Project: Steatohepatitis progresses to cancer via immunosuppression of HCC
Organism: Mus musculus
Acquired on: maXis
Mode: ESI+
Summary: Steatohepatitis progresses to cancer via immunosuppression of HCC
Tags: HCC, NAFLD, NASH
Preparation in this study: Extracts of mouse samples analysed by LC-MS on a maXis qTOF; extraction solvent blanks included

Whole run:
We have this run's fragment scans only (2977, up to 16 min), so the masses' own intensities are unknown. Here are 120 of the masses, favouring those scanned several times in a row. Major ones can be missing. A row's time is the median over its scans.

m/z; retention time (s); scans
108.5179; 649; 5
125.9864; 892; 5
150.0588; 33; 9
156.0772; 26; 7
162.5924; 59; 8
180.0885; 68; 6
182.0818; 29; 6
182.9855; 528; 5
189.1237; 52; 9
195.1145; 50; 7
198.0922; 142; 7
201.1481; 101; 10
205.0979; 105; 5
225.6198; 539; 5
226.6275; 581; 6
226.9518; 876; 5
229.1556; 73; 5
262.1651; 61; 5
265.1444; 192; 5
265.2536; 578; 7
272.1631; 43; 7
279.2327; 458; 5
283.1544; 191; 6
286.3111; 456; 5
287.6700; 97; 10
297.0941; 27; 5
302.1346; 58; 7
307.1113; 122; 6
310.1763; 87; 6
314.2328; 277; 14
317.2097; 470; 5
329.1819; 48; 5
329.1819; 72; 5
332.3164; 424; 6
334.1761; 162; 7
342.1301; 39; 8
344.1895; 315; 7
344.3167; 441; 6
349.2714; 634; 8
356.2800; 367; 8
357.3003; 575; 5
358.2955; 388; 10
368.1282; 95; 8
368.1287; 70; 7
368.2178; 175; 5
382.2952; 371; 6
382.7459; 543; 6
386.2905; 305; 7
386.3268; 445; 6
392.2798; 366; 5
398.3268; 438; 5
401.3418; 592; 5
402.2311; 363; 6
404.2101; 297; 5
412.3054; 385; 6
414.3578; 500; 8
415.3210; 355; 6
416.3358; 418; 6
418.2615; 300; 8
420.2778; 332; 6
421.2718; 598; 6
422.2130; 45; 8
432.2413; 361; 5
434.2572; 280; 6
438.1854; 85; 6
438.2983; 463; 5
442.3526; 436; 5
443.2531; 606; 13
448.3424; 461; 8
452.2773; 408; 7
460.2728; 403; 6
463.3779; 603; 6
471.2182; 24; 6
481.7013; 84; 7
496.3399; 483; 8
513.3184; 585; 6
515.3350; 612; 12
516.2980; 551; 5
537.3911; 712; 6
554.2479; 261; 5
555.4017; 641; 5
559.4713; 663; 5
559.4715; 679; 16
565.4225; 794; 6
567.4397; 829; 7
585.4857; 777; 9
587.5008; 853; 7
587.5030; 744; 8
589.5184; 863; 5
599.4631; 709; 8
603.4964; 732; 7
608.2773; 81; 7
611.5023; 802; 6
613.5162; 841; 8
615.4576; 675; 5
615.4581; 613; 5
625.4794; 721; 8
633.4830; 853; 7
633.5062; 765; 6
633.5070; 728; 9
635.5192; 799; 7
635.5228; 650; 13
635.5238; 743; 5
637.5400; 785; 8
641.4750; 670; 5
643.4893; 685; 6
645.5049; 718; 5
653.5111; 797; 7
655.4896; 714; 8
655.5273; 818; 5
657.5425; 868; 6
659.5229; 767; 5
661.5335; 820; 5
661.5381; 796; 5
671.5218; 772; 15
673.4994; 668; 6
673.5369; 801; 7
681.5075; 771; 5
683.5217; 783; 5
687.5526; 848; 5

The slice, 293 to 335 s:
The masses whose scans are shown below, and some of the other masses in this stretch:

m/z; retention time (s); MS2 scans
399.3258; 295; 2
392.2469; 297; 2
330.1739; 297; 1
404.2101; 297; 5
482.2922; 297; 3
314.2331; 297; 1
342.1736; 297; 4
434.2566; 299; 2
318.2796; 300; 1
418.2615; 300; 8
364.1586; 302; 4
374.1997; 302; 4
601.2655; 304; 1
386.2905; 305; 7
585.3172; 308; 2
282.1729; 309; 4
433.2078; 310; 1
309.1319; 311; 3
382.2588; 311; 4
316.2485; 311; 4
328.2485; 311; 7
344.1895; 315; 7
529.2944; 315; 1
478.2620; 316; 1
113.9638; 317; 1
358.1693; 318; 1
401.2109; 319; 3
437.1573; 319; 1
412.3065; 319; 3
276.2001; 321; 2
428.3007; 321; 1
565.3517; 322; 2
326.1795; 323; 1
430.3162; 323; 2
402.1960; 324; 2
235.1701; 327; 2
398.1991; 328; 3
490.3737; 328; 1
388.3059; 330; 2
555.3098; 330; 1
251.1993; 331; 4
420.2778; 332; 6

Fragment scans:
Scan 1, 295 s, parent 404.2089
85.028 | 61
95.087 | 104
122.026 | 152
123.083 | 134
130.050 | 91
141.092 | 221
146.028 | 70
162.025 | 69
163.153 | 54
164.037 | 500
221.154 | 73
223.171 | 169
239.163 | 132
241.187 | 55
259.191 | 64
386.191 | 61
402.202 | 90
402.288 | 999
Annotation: C19H34NO6S+; most likely C19H33NO6S as [M+H]+. No structure assigned.

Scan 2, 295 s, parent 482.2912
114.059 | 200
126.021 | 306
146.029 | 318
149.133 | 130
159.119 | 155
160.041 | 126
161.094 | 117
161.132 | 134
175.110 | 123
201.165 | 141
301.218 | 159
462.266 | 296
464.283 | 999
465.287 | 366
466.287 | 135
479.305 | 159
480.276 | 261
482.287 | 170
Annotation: Mass differences fit H2O to 464.283. By mass alone: 149.133 C11H17+.

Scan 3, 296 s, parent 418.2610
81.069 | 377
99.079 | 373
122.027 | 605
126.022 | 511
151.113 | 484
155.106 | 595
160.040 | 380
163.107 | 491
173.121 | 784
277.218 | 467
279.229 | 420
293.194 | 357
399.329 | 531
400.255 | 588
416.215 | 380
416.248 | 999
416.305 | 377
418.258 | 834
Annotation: By mass alone: 163.107 C6H15N2O3+, 81.069 C6H9+.

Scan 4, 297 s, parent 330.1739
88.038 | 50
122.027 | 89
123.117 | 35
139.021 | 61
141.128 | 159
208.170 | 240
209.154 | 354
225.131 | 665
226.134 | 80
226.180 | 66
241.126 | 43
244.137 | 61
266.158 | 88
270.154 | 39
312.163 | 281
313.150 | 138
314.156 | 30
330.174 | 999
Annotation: C16H28NO4S+; most likely C16H27NO4S as [M+H]+. No structure assigned.
Assigned peaks: 88.038: C3H6NO2+; 122.027: C3H8NO2S+; 123.117: C9H15+; 139.021: C7H7OS+; 141.128: C9H17O+; 208.170: C13H22NO+; 209.154: C13H21O2+; 225.131: C13H21OS+; 226.180: C13H24NO2+; 241.126: C13H21O2S+ (loss of C3H7NO2); 244.137: C12H22NO2S+ (loss of C4H6O2); 266.158: C15H24NOS+ (loss of CH2O2 + H2O); 270.154: C14H24NO2S+ (loss of C2H4O2); 312.163: C16H26NO3S+ (loss of H2O); 330.174: C16H28NO4S+ (precursor)

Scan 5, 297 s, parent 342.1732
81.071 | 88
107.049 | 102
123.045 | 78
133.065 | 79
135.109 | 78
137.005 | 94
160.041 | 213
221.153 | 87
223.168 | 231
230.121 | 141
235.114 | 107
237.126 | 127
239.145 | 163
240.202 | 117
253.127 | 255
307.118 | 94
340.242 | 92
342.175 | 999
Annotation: By mass alone: 123.045 C7H7O2+, 81.071 C6H9+.

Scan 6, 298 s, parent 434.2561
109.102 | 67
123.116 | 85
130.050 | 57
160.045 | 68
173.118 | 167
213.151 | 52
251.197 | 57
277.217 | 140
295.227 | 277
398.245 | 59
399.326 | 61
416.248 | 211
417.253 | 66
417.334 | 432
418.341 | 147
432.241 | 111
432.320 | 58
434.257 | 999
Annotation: Mass differences fit H2O to 416.248. By mass alone: 130.050 C5H8NO3+, 109.102 C8H13+.

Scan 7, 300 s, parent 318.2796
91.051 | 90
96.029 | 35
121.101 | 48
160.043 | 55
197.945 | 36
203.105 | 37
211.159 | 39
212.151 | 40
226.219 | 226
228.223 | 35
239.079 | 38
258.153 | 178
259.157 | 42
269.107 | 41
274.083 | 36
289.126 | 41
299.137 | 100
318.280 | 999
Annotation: Ion formula C21H36NO+; adduct and structure open.

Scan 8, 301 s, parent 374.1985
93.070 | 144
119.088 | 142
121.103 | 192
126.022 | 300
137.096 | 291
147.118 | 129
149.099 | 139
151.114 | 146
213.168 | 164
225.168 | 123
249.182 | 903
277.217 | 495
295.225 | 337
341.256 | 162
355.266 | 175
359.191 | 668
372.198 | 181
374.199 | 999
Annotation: Ion formula probably C18H32NO5S+. This scan alone may not settle the call.

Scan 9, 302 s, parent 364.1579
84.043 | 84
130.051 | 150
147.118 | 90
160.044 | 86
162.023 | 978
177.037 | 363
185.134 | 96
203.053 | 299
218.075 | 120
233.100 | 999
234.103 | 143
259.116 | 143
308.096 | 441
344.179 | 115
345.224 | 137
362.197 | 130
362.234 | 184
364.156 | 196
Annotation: Ion formula probably C19H26NO4S+.
Assigned peaks: 130.051: C5H8NO3+; 177.037: C10H9OS+; 203.053: C12H11OS+; 218.075: C13H14OS+•; 233.100: C14H17OS+; 259.116: C16H19OS+; 308.096: C15H18NO4S+ (loss of C4H8); 364.156: C19H26NO4S+ (precursor)

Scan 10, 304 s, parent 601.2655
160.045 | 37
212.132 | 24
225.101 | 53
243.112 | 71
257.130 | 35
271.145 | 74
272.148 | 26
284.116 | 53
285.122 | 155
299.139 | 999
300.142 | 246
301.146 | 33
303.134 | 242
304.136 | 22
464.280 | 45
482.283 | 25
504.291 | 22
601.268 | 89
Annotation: C33H37N4O7+; most likely C33H36N4O7 as [M+H]+. No structure assigned.
Assigned peaks: 225.101: C14H13N2O+; 243.112: C14H15N2O2+; 271.145: C16H19N2O2+; 285.122: C16H17N2O3+; 299.139: C17H19N2O3+; 303.134: C16H19N2O4+; 601.268: C33H37N4O7+ (precursor)

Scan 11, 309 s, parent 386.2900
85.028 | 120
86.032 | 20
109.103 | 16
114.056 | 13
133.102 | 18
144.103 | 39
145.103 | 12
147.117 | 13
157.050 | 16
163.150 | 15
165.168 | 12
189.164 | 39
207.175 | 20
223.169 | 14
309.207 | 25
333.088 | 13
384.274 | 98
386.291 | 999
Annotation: [M+H]+ of CAR 14:1;O, C21H39NO5 (rule-based lipid annotation).
Assigned peaks: 85.028: C4H5O2+; 114.056: C5H8NO2+; 133.102: C10H13+; 144.103: C7H14NO2+; 147.117: C11H15+; 157.050: C7H9O4+; 189.164: C14H21+; 207.175: C14H23O+; 223.169: C14H23O2+; 309.207: C18H29O4+; 386.291: C21H40NO5+ (precursor)

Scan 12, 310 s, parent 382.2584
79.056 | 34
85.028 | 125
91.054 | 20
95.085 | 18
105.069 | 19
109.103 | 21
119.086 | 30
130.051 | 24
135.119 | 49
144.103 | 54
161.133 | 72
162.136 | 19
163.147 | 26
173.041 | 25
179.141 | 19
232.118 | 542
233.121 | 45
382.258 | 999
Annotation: C21H36NO5+; most likely C21H35NO5 as [M+H]+. No structure assigned.
Assigned peaks: 85.028: C4H5O2+; 119.086: C9H11+; 161.133: C12H17+; 232.118: C10H18NO5+; 382.258: C21H36NO5+ (precursor)

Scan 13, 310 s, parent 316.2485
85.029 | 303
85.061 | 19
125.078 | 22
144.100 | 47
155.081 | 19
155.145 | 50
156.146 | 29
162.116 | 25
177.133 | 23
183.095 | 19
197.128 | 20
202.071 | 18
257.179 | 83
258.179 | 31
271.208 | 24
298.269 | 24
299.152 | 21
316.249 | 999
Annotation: Ion formula C17H34NO4+; adduct and structure open.
Assigned peaks: 85.029: C4H5O2+; 316.249: C17H34NO4+ (precursor)

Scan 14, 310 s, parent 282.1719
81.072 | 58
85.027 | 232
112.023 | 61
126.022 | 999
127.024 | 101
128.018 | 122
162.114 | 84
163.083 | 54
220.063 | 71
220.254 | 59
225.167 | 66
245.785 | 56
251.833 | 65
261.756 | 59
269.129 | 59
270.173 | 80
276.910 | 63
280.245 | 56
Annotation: Ion formula probably C12H28NO4S+. This scan alone may not settle the call.
Assigned peaks: 112.023: C5H6NS+; 126.022: C2H8NO3S+; 162.114: C7H16NO3+

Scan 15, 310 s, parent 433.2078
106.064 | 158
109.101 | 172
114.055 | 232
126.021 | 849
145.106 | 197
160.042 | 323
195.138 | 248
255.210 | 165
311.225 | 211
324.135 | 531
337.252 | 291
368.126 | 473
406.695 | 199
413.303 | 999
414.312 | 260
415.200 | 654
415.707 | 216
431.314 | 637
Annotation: Mass differences fit C12H20O10 to 109.101. By mass alone: 114.055 C5H8NO2+, 109.101 C8H13+.

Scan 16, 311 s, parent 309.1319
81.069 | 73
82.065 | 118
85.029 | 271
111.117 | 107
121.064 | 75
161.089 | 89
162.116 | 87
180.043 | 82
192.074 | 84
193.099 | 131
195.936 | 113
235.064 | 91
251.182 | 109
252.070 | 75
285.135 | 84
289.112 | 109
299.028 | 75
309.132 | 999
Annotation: Ion formula probably C16H21O6+. This spectrum alone may not be enough to confirm it.

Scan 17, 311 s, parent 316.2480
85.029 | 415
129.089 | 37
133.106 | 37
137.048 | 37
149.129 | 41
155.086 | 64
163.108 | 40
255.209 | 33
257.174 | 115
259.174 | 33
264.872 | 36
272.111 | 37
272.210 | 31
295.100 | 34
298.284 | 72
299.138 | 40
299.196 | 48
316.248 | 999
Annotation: Ion formula C17H34NO4+; adduct and structure open.
Assigned peaks: 85.029: C4H5O2+; 155.086: C12H11+; 257.174: C14H25O4+ (loss of C3H9N); 316.248: C17H34NO4+ (precursor)

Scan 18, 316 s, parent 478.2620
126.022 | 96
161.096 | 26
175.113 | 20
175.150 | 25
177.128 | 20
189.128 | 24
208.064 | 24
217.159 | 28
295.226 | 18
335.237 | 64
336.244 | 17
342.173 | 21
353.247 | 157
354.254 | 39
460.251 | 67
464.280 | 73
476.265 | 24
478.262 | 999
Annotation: Ion formula C26H40NO5S+; adduct and structure open.
Assigned peaks: 126.022: C2H8NO3S+; 161.096: C11H13O+; 175.113: C12H15O+; 177.128: C12H17O+; 189.128: C13H17O+; 208.064: C7H14NO4S+; 217.159: C15H21O+; 295.226: C18H31O3+; 335.237: C24H31O+; 336.244: C24H32O+•; 353.247: C24H33O2+; 354.254: C24H34O2+•; 460.251: C26H38NO4S+ (loss of H2O); 478.262: C26H40NO5S+ (precursor)

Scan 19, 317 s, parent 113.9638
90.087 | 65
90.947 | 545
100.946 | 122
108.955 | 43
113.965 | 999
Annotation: Probably not a sample metabolite as such: iron adduct ion, FeC2H4NO+. This scan alone may not settle the call.

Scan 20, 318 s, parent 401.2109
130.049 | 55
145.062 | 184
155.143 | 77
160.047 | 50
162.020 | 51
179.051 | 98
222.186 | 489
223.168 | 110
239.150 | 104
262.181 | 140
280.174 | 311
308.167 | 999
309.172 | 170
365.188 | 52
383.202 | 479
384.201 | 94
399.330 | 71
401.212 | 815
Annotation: C19H33N2O5S+; most likely C19H32N2O5S as [M+H]+. No structure assigned.
Assigned peaks: 130.049: C5H8NO3+; 145.062: C5H9N2O3+; 155.143: C10H19O+; 179.051: C13H7O+; 222.186: C14H24NO+; 239.150: C13H21NO3+•; 262.181: C16H24NO2+; 280.174: C16H26NOS+; 308.167: C17H26NO2S+ (loss of C2H7NO3); 365.188: C19H29N2O3S+ (loss of 2 H2O); 383.202: C19H31N2O4S+ (loss of H2O); 401.212: C19H33N2O5S+ (precursor)

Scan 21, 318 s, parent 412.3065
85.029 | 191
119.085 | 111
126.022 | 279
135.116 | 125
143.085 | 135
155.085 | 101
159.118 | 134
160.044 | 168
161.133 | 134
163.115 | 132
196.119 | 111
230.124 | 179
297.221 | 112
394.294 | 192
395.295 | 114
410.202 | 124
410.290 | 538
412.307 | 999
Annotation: Ion formula probably C23H42NO5+.

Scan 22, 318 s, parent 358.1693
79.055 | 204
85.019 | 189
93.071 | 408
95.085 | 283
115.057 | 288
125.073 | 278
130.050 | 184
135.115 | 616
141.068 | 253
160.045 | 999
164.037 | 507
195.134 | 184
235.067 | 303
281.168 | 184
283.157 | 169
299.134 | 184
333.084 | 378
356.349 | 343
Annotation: By mass alone: 130.050 C5H8NO3+, 93.071 C7H9+, 79.055 C6H7+.

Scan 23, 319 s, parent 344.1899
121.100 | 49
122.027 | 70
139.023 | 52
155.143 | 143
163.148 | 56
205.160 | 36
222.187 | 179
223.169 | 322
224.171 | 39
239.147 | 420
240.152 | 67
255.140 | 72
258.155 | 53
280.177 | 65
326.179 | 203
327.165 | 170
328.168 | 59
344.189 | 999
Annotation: C17H30NO4S+; most likely C17H29NO4S as [M+H]+. No structure assigned.
Assigned peaks: 121.100: C9H13+; 122.027: C3H8NO2S+; 155.143: C10H19O+; 163.148: C12H19+; 205.160: C14H21O+; 223.169: C14H23O2+; 239.147: C14H23OS+; 255.140: C14H23O2S+ (loss of C3H7NO2); 326.179: C17H28NO3S+ (loss of H2O); 344.189: C17H30NO4S+ (precursor)

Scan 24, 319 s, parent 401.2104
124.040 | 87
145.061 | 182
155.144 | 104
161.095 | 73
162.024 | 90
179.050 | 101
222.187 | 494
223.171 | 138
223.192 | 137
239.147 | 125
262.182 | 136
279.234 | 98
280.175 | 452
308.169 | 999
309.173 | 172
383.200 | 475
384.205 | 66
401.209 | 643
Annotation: C19H33N2O5S+; most likely C19H32N2O5S as [M+H]+. No structure assigned.
Assigned peaks: 124.040: C6H6NO2+; 145.061: C5H9N2O3+; 155.144: C10H19O+; 161.095: C11H13O+; 222.187: C14H24NO+; 239.147: C14H23OS+; 262.182: C16H24NO2+; 279.234: C18H31O2+; 280.175: C16H26NOS+; 308.169: C17H26NO2S+ (loss of C2H7NO3); 383.200: C19H31N2O4S+ (loss of H2O); 401.209: C19H33N2O5S+ (precursor)

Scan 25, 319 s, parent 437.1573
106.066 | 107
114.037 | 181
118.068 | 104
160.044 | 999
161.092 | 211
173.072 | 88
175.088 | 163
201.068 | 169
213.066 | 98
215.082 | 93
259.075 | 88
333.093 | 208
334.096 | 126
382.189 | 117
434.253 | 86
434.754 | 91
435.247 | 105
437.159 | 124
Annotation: By mass alone: 106.066 C7H8N+.

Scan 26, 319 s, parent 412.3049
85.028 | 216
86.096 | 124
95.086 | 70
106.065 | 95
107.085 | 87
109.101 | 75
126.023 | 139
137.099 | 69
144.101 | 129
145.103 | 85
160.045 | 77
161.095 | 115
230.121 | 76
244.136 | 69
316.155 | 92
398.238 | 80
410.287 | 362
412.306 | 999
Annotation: Level 3: CAR 16:2;O | C23H41NO5 | [M+H]+.
Assigned peaks: 85.028: C4H5O2+; 86.096: C5H12N+; 95.086: C7H11+; 106.065: C7H8N+; 107.085: C8H11+; 109.101: C8H13+; 144.101: C7H14NO2+; 412.306: C23H42NO5+ (precursor)

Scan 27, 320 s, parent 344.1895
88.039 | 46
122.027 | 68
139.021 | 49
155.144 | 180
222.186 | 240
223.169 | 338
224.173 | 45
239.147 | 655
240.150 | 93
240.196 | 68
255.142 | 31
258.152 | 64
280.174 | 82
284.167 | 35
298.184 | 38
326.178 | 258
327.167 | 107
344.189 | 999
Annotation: C17H30NO4S+; most likely C17H29NO4S as [M+H]+. No structure assigned.
Assigned peaks: 88.039: C3H6NO2+; 122.027: C3H8NO2S+; 139.021: C7H7OS+; 155.144: C10H19O+; 222.186: C14H24NO+; 223.169: C14H23O2+; 239.147: C14H23OS+; 240.196: C14H26NO2+; 255.142: C14H23O2S+ (loss of C3H7NO2); 258.152: C13H24NO2S+ (loss of C4H6O2); 280.174: C16H26NOS+ (loss of CH2O2 + H2O); 284.167: C15H26NO2S+ (loss of C2H4O2); 298.184: C16H28NO2S+ (loss of CH2O2); 326.178: C17H28NO3S+ (loss of H2O); 344.189: C17H30NO4S+ (precursor)

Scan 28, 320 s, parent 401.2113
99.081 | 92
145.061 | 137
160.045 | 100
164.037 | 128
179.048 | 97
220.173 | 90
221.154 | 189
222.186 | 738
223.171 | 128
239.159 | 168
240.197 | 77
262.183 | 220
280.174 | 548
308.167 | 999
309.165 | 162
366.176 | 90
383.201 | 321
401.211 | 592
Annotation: C19H33N2O5S+; most likely C19H32N2O5S as [M+H]+. No structure assigned.
Assigned peaks: 99.081: C6H11O+; 145.061: C5H9N2O3+; 164.037: C5H10NO3S+; 179.048: C5H11N2O3S+; 220.173: C11H26NOS+; 221.154: C14H21O2+; 222.186: C14H24NO+; 223.171: C14H23O2+; 239.159: C13H23N2S+; 240.197: C14H26NO2+; 262.183: C13H28NO2S+; 280.174: C16H26NOS+; 308.167: C17H26NO2S+ (loss of C2H7NO3); 309.165: C16H25N2O2S+ (loss of C3H8O3); 366.176: C19H28NO4S+ (loss of H2O + NH3); 383.201: C19H31N2O4S+ (loss of H2O); 401.211: C19H33N2O5S+ (precursor)

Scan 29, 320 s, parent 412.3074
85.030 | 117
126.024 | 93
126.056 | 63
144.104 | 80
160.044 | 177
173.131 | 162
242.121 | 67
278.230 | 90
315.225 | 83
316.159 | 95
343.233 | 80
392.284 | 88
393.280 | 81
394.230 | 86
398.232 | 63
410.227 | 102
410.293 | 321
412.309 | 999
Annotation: Ion formula probably C23H42NO5+. This scan alone may not settle the call.

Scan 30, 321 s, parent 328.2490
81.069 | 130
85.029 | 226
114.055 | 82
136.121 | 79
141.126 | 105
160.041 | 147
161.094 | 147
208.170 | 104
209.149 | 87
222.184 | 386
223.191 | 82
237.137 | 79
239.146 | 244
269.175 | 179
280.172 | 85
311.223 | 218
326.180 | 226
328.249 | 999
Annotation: Ion formula probably C18H34NO4+.

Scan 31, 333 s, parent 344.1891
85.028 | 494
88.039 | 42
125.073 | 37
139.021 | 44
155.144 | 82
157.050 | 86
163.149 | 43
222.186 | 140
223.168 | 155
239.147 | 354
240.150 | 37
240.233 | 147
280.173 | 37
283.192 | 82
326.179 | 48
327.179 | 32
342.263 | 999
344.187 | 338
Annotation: Ion formula C17H30NO4S+; adduct and structure open. This scan alone may not settle the call.

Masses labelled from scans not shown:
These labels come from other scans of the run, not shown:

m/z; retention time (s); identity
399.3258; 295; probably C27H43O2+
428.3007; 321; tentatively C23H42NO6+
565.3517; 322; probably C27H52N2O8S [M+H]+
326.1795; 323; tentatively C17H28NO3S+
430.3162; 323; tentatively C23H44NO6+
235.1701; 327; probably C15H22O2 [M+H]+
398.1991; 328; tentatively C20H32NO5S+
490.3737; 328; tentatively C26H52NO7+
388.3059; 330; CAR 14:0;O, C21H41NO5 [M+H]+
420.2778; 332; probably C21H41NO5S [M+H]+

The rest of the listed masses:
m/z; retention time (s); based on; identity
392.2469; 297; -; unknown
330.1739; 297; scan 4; probably C16H27NO4S [M+H]+
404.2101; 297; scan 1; probably C19H33NO6S [M+H]+
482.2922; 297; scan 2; unknown
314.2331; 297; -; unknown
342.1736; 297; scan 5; unknown
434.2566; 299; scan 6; unknown
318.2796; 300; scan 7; probably C21H36NO+
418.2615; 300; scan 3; unknown
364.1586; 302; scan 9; tentatively C19H26NO4S+
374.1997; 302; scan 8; tentatively C18H32NO5S+
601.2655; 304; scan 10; probably C33H36N4O7 [M+H]+
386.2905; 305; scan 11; CAR 14:1;O, C21H39NO5 [M+H]+
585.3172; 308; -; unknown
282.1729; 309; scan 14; tentatively C12H28NO4S+
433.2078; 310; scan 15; unknown
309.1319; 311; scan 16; tentatively C16H21O6+
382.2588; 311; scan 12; probably C21H35NO5 [M+H]+
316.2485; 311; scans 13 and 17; C17H34NO4+
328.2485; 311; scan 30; tentatively C18H34NO4+
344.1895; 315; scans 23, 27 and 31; probably C17H29NO4S [M+H]+
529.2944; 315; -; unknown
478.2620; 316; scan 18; C26H40NO5S+
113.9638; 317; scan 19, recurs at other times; probably an iron adduct ion (perhaps background, or a peak's tail)
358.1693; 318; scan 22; unknown
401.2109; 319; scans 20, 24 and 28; probably C19H32N2O5S [M+H]+
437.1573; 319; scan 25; unknown
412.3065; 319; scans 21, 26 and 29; CAR 16:2;O, C23H41NO5 [M+H]+
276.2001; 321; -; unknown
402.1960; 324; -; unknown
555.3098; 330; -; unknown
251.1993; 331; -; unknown